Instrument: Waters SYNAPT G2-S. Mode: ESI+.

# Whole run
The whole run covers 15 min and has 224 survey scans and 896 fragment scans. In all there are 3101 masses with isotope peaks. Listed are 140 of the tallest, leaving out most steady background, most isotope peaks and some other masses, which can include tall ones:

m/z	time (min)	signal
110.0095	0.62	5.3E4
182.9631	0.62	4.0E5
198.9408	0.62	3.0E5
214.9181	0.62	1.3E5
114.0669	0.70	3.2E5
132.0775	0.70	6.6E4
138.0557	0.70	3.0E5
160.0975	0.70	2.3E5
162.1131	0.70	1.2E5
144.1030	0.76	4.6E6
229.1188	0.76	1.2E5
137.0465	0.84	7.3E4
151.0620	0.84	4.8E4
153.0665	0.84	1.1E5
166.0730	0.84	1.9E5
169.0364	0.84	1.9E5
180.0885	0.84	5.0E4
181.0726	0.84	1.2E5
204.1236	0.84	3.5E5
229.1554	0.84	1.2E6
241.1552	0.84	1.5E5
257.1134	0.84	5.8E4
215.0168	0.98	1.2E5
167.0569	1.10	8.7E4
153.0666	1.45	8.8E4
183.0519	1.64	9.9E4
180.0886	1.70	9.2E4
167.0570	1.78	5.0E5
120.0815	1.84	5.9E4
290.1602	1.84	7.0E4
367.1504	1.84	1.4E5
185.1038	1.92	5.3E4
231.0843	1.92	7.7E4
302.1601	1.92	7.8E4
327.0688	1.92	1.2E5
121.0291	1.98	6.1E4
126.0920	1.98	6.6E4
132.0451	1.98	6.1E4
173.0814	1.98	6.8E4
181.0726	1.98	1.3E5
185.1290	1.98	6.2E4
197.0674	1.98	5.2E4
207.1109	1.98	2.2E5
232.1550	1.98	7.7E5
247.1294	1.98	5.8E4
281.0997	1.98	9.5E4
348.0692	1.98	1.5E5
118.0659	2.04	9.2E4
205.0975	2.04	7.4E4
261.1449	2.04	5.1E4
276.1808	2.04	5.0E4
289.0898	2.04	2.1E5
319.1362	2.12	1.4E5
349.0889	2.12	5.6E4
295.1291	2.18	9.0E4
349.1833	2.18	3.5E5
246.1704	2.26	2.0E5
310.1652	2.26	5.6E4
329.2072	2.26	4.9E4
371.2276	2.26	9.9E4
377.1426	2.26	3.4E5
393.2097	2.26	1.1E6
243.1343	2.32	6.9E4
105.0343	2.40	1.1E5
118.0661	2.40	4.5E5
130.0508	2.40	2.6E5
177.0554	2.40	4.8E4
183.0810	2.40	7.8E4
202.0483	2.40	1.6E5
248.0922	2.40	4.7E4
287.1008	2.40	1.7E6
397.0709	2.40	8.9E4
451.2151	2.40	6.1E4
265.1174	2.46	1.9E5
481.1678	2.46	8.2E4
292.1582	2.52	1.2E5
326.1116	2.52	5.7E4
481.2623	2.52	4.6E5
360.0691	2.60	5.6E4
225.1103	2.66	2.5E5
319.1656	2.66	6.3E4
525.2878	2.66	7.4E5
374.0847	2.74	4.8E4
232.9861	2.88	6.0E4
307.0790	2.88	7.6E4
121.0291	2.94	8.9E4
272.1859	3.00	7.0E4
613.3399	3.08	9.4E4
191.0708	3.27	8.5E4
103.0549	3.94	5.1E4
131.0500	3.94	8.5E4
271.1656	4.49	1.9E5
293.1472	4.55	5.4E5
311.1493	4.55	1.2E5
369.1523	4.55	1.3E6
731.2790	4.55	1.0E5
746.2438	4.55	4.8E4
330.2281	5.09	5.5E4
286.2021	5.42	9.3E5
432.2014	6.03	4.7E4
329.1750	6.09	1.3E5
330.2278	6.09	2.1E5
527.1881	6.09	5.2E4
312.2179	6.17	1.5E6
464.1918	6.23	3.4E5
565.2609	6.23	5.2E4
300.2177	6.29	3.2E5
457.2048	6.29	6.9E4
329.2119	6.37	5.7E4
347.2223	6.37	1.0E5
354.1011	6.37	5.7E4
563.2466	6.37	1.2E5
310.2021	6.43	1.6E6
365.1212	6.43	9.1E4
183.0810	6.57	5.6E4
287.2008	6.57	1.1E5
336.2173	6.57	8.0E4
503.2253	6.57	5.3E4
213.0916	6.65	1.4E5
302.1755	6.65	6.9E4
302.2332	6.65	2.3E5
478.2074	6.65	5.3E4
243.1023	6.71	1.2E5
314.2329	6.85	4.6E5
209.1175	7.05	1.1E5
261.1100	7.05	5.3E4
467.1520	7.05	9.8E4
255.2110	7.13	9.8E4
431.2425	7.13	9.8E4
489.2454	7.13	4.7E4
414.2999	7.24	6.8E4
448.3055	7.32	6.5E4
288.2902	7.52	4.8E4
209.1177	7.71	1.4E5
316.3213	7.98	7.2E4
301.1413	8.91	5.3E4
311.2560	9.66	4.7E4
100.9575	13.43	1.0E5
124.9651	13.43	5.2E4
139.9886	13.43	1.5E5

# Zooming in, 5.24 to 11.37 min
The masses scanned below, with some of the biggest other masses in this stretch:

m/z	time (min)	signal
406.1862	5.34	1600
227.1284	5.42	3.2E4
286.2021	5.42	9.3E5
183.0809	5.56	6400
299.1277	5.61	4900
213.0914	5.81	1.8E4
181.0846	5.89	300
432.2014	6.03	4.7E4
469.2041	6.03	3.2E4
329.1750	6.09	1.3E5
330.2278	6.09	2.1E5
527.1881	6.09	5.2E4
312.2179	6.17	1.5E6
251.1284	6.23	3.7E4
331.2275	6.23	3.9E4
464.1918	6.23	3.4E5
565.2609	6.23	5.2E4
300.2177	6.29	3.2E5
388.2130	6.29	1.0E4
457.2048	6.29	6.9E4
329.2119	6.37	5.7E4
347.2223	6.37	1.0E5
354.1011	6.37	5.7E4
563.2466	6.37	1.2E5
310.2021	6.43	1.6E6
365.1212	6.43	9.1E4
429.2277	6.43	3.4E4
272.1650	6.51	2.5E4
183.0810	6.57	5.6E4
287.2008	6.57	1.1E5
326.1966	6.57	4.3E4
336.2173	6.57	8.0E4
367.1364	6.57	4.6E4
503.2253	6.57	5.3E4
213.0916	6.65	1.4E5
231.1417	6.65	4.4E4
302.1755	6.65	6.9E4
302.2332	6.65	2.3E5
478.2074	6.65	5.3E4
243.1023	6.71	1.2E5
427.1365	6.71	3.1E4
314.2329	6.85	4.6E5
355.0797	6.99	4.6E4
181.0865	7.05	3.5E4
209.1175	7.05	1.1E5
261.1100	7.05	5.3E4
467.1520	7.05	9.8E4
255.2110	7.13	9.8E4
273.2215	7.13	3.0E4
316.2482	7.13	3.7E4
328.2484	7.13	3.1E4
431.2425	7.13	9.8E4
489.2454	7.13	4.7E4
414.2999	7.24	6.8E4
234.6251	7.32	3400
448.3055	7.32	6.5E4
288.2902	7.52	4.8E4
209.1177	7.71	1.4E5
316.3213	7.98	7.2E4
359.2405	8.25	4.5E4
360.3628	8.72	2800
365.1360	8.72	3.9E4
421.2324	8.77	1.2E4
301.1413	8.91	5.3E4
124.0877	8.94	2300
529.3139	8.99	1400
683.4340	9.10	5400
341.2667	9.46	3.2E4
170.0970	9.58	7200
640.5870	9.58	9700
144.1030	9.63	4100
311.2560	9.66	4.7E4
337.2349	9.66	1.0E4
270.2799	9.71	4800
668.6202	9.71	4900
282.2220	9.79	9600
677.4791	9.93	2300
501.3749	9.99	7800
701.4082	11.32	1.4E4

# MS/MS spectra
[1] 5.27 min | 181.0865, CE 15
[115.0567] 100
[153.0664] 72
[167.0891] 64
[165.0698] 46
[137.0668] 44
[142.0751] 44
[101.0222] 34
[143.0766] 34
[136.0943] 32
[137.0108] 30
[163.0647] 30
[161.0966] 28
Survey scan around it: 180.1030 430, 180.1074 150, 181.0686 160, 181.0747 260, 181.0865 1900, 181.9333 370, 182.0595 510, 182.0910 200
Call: The ion is C10H13O3+. This scan alone may not settle the call. Some main peaks are unassigned, so the spectrum may be mixed. The spectrum may be mixed.

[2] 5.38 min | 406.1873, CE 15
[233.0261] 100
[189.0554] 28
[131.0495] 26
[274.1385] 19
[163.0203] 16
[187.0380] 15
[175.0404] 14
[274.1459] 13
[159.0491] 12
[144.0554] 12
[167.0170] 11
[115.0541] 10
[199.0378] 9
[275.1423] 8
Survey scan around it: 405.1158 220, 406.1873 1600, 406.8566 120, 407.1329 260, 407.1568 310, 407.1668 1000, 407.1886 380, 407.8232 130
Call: Mass differences fit C5H8O4 to 274.1459. Low-mass fragments fit 115.0541 C9H7+.

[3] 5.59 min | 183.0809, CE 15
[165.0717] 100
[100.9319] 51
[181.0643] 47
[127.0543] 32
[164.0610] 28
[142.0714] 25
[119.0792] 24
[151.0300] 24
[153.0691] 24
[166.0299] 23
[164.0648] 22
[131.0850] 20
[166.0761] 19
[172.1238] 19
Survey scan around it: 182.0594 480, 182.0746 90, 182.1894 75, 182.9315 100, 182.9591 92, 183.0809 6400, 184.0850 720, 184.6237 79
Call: The ion is C13H11O+.

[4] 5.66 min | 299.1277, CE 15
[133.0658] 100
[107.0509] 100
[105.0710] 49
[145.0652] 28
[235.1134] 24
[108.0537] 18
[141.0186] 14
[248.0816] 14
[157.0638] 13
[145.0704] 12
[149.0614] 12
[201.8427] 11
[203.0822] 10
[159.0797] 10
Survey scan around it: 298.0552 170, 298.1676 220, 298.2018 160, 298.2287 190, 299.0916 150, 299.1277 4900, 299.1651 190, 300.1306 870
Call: The ion is C18H19O4+.
Possible structures for C18H18O4 [M+H]+ (probability):
Enterolactone, O=C1OCC(Cc2cccc(O)c2)C1Cc1cccc(O)c1 (0.25)
3,4-bis[(4-hydroxyphenyl)methyl]oxolan-2-one, O=C1OCC(Cc2ccc(O)cc2)C1Cc1ccc(O)cc1 (0.06)
something else (0.69)
Peaks:
235.1134 = C17H15O+
159.0797 = C11H11O+
157.0638 = C11H9O+
145.0652 = C10H9O+
141.0186 = C6H5O4+
133.0658 = C9H9O+
105.0710 = C8H9+

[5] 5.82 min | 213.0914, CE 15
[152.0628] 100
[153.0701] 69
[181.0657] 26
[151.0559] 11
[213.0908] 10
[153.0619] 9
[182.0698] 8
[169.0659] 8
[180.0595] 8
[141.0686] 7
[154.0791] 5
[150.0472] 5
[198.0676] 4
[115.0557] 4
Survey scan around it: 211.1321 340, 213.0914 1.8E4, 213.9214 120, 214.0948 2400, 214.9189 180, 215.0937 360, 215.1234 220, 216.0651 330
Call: The ion is C14H13O2+. Class: Phenols.
Peaks:
213.0908 = C14H13O2+ precursor
181.0657 = C13H9O+
169.0659 = C12H9O+
153.0701 = C12H9+
141.0686 = C11H9+
115.0557 = C9H7+

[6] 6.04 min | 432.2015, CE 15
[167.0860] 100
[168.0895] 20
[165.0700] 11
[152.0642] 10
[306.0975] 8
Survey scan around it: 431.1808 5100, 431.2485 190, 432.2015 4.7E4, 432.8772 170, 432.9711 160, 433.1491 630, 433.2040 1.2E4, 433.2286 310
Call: Likely Diphenhydramine N-glucuronide, C[N+](C)(CCOC(c1ccccc1)c1ccccc1)C1OC(C(=O)O)C(O)C(O)C1O (C23H30NO7, [M]+). Class: Organooxygen compounds.
Possible structures for C23H30NO7 [M]+ (probability):
Diphenhydramine N-glucuronide, C[N+](C)(CCOC(c1ccccc1)c1ccccc1)C1OC(C(=O)O)C(O)C(O)C1O (0.75)
something else (0.25)
Peaks:
306.0975 = C15H16NO6+
167.0860 = C13H11+
165.0700 = C13H9+

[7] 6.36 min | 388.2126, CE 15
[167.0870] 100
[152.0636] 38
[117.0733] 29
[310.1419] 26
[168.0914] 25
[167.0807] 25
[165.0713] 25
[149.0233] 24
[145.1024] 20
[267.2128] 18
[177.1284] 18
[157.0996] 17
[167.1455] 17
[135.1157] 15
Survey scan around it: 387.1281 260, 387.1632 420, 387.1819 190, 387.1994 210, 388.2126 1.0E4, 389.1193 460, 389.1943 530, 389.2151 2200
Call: Low-mass fragments fit 145.1024 C11H13+.

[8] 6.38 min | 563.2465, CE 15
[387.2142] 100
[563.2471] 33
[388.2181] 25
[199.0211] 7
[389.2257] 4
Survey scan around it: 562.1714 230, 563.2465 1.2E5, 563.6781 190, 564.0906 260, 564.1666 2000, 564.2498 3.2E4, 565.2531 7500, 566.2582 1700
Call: Likely formula C27H40O11 ([M+Na]+, ion C27H40NaO11+).
Possible structures for C27H40O11 [M+Na]+ (probability):
Tetrahydroaldosterone-3-glucuronide, CC12CCC(OC3OC(C(=O)O)C(O)C(O)C3O)CC1CCC1C2C2CC3(C(O)O2)C(C(=O)CO)CCC13 (0.16)
CC12CCC(O)CC1CCC1C2C(=O)CC2(C)C1CCC2(O)C(=O)COC1OC(C(=O)O)C(O)C(O)C1O (0.12)
something else (0.72)
Peaks:
563.2471 = C27H40NaO11+ precursor
387.2142 = C21H32NaO5+
199.0211 = C6H8NaO6+

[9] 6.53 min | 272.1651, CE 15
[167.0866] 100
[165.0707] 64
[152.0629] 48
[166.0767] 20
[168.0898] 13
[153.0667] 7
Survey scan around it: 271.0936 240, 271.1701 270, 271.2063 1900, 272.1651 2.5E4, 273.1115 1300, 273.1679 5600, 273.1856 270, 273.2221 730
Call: Level 2: Diphenhydramine-N-oxide | C17H21NO2 | [M+H]+ | C[N+](C)([O-])CCOC(c1ccccc1)c1ccccc1.
Peaks:
167.0866 = C13H11+

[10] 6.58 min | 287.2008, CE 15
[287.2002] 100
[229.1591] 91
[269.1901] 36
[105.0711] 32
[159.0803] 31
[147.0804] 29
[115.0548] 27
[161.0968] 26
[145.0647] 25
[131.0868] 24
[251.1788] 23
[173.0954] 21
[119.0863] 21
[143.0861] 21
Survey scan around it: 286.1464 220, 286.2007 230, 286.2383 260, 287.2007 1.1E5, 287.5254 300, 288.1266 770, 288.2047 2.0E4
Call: The ion is C19H27O2+.
Peaks:
287.2002 = C19H27O2+ precursor
269.1901 = C19H25O+
251.1788 = C19H23+
229.1591 = C16H21O+
173.0954 = C12H13O+
161.0968 = C11H13O+
159.0803 = C11H11O+
147.0804 = C10H11O+
145.0647 = C10H9O+
143.0861 = C11H11+
131.0868 = C10H11+
119.0863 = C9H11+
115.0548 = C9H7+
105.0711 = C8H9+

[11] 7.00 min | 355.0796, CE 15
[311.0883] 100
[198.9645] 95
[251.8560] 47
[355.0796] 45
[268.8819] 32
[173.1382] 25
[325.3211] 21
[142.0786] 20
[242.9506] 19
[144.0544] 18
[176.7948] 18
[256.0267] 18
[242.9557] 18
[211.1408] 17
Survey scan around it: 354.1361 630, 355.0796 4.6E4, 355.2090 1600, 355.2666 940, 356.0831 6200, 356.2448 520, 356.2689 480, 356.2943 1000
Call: Mass differences fit CO2 to 311.0883.

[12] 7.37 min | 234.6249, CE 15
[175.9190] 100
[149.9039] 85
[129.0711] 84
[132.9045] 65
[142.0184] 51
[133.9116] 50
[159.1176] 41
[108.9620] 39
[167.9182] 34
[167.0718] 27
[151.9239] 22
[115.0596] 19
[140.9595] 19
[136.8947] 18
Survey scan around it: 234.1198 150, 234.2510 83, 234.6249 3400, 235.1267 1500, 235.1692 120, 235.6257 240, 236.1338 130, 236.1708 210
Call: No confident match or formula.

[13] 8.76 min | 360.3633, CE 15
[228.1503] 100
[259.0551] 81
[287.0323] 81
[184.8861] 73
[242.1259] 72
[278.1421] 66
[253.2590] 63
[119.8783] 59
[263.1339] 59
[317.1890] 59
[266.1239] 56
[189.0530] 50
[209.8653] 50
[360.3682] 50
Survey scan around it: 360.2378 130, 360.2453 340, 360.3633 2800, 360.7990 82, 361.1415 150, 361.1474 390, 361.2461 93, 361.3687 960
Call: Best ion formula, uncertain: C25H46N+. This scan alone may not settle the call. Some main peaks are unassigned, so the spectrum may be mixed.

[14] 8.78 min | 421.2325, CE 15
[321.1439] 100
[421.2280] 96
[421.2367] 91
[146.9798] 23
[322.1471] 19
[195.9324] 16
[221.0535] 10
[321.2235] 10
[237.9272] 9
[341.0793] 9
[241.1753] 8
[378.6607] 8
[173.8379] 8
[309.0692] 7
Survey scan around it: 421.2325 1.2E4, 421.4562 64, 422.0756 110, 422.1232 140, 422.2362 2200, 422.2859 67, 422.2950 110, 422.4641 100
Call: Tentatively Tri(butoxyethyl)phosphate, CCCCOCCOP(=O)(OCCOCCCC)OCCOCCCC (C18H39O7P, [M+Na]+).
Possible structures for C18H39O7P [M+Na]+ (probability):
Tri(butoxyethyl)phosphate, CCCCOCCOP(=O)(OCCOCCCC)OCCOCCCC (0.64)
something else (0.36)
Peaks:
421.2367 = C18H39NaO7P+ precursor
421.2280 = C18H39NaO7P+ precursor
321.1439 = C12H27NaO6P+

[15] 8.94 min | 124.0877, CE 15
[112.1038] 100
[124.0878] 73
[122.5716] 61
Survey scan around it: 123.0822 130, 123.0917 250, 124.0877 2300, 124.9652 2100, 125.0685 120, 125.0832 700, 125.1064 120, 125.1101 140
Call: The ion is C6H10N3+. This scan alone may not settle the call. Some main peaks are unassigned, so the spectrum may be mixed. The spectrum may be mixed.

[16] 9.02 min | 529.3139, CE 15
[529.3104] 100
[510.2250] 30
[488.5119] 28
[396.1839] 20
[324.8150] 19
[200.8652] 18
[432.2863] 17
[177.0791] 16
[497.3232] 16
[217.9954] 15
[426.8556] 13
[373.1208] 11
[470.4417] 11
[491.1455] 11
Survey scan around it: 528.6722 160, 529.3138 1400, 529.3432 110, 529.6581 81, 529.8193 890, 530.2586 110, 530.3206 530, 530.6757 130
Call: Best ion formula, uncertain: C29H46NaO7+. This ion alone may not settle the call. Some main peaks are unassigned, so the spectrum may be mixed. The spectrum may be mixed.

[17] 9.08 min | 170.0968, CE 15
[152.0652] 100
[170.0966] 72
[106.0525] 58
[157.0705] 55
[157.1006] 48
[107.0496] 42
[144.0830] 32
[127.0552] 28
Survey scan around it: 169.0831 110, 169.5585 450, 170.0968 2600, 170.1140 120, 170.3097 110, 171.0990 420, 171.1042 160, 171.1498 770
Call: The ion is C12H12N+. This scan alone may not settle the call. Some main peaks are unassigned, so the spectrum may be mixed.

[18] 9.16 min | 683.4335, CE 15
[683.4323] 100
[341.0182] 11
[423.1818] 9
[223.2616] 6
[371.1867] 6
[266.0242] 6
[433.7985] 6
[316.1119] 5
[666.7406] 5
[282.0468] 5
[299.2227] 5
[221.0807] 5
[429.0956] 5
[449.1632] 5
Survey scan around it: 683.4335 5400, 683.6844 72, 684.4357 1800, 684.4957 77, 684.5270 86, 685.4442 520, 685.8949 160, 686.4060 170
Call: Best ion formula, uncertain: C37H63O11+. This scan alone may not settle the call.

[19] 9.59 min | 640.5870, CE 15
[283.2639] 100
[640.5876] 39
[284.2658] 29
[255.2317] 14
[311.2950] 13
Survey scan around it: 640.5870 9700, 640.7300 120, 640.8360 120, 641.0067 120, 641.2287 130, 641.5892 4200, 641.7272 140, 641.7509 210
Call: Best ion formula, uncertain: C39H78NO5+.
Peaks:
640.5876 = C39H78NO5+ precursor
311.2950 = C20H39O2+
283.2639 = C18H35O2+
255.2317 = C16H31O2+

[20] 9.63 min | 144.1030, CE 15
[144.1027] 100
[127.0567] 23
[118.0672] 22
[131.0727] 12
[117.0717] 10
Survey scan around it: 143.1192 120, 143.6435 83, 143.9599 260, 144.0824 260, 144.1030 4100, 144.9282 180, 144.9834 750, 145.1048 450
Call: The ion is C7H14NO2+. This scan alone may not settle the call.

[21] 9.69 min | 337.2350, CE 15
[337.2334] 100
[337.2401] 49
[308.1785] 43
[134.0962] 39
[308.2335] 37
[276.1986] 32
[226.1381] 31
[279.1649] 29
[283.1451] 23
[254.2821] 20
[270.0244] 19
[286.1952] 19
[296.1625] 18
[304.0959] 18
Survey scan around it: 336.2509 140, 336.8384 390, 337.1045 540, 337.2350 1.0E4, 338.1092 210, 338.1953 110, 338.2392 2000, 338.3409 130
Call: Best ion formula, uncertain: C18H34NaO4+. This ion alone may not settle the call. Some main peaks are unassigned, so the spectrum may be mixed.

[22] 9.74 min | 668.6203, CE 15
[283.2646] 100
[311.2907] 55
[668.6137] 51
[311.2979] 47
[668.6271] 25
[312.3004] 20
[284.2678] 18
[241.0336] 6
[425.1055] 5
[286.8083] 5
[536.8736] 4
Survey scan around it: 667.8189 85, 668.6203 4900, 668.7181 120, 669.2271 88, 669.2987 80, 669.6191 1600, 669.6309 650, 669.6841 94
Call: Best ion formula, uncertain: C41H82NO5+.
Peaks:
668.6271 = C41H82NO5+ precursor
668.6137 = C41H82NO5+ precursor
283.2646 = C18H35O2+

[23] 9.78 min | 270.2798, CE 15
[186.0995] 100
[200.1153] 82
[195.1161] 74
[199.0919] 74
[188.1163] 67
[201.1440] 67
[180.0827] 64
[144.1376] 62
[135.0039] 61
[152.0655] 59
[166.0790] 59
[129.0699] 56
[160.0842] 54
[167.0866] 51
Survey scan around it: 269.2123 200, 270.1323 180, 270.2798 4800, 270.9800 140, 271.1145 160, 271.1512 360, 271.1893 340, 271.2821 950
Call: The ion is C17H36NO+. This scan alone may not settle the call. Some main peaks are unassigned, so the spectrum may be mixed.

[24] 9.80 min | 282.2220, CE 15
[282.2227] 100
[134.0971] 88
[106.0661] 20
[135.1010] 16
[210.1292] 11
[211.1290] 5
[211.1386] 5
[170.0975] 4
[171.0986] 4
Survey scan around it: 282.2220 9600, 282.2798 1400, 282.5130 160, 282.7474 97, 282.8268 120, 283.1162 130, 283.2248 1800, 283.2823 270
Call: Likely formula C20H27N ([M+H]+, ion C20H28N+). This scan alone may not settle the call.
Peaks:
282.2227 = C20H28N+ precursor
210.1292 = C15H16N+
170.0975 = C12H12N+
134.0971 = C9H12N+
106.0661 = C7H8N+

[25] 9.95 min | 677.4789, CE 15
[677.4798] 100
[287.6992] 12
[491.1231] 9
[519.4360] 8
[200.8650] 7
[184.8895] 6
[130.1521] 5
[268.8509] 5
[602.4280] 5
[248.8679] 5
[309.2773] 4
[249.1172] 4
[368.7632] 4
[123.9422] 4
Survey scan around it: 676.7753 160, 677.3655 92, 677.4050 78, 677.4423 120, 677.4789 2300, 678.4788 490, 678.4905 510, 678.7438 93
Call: Not annotated.

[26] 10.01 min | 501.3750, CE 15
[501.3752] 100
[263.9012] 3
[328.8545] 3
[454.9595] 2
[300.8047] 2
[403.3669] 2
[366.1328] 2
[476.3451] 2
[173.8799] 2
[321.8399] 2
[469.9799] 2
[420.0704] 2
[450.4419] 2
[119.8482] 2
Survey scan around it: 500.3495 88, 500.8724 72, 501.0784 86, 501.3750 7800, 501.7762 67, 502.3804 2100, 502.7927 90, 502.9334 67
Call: Best ion formula, uncertain: C26H54NaO7+. This ion alone may not settle the call.

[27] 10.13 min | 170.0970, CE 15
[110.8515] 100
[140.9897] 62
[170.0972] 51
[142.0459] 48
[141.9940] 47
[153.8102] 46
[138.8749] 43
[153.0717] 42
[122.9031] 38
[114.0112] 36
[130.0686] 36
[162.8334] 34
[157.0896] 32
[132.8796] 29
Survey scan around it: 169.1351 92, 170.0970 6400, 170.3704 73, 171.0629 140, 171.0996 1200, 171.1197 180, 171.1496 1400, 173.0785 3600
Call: The ion is C12H12N+. This scan alone may not settle the call. Some main peaks are unassigned, so the spectrum may be mixed.

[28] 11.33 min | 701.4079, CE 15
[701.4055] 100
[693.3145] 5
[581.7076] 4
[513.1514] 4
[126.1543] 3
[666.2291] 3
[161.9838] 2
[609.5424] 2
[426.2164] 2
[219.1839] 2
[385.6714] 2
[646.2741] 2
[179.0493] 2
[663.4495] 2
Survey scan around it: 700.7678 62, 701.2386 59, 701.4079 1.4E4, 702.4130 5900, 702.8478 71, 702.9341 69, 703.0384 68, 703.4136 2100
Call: The ion is C42H63KO4P+. This ion alone may not settle the call.

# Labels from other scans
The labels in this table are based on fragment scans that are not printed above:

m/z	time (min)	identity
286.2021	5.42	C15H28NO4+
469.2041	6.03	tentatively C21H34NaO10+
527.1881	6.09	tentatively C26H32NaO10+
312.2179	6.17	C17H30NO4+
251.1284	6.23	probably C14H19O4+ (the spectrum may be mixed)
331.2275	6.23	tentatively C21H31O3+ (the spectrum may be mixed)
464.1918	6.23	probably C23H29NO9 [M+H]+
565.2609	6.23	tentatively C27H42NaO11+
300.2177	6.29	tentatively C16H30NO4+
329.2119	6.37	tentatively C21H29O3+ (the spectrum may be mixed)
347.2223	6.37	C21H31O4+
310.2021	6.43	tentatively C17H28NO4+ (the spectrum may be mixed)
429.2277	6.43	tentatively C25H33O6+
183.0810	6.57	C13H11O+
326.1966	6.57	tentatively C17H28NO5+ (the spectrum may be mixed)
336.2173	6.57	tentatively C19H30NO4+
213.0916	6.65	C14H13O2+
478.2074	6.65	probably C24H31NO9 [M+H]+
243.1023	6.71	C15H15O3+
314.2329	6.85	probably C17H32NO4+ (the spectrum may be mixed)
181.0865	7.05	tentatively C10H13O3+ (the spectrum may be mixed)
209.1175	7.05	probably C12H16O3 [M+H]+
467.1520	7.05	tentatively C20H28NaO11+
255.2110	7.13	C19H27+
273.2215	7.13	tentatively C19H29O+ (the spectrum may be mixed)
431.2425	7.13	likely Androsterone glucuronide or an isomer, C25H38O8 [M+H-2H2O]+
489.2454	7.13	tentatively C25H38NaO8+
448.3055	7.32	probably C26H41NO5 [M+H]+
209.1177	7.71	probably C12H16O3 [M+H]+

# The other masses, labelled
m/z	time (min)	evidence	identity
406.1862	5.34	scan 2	unknown
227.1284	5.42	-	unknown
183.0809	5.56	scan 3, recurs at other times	probably C13H11O+ (perhaps background, or a peak's tail)
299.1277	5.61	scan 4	C18H19O4+
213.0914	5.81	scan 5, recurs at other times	C14H13O2+ (perhaps background, or a peak's tail)
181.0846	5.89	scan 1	probably C10H13O3+ (the spectrum may be mixed)
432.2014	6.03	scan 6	likely Diphenhydramine N-glucuronide, C23H30NO7 [M]+
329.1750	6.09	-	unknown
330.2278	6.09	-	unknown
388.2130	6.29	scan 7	unknown
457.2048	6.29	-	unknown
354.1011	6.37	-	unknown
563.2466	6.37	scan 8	probably C27H40O11 [M+Na]+
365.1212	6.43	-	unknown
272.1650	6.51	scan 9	putatively Diphenhydramine-N-oxide, C17H21NO2 [M+H]+
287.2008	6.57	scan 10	C19H27O2+
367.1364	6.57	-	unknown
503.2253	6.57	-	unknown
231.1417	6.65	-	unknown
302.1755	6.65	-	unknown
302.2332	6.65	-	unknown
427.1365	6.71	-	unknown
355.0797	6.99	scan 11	unknown
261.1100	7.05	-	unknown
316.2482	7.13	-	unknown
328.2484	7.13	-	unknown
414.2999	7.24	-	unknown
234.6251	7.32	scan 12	unknown
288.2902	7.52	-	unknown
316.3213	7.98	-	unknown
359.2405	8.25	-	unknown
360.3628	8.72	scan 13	tentatively C25H46N+ (the spectrum may be mixed)
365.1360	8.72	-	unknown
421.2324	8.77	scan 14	tentatively Tri(butoxyethyl)phosphate, C18H39O7P [M+Na]+, usually a lab contaminant
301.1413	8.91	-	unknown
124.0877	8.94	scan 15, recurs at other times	probably C6H10N3+ (the spectrum may be mixed) (perhaps background, or a peak's tail)
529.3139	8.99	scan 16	tentatively C29H46NaO7+ (the spectrum may be mixed)
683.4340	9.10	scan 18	tentatively C37H63O11+
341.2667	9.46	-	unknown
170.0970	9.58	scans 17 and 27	probably C12H12N+ (the spectrum may be mixed)
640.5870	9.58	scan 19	tentatively C39H78NO5+
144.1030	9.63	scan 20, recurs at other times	probably C7H14NO2+ (perhaps background, or a peak's tail)
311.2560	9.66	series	probably an ethoxylated polymer, in a series 44.026 Da apart in neutral mass
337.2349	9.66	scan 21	tentatively C18H34NaO4+ (the spectrum may be mixed)
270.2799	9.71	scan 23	probably C17H36NO+ (the spectrum may be mixed)
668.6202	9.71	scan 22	tentatively C41H82NO5+
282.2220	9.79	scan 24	probably C20H27N [M+H]+
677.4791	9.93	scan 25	unknown
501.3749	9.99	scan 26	tentatively C26H54NaO7+, in a PEG-type series, so probably a contaminant
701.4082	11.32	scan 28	probably C42H63KO4P+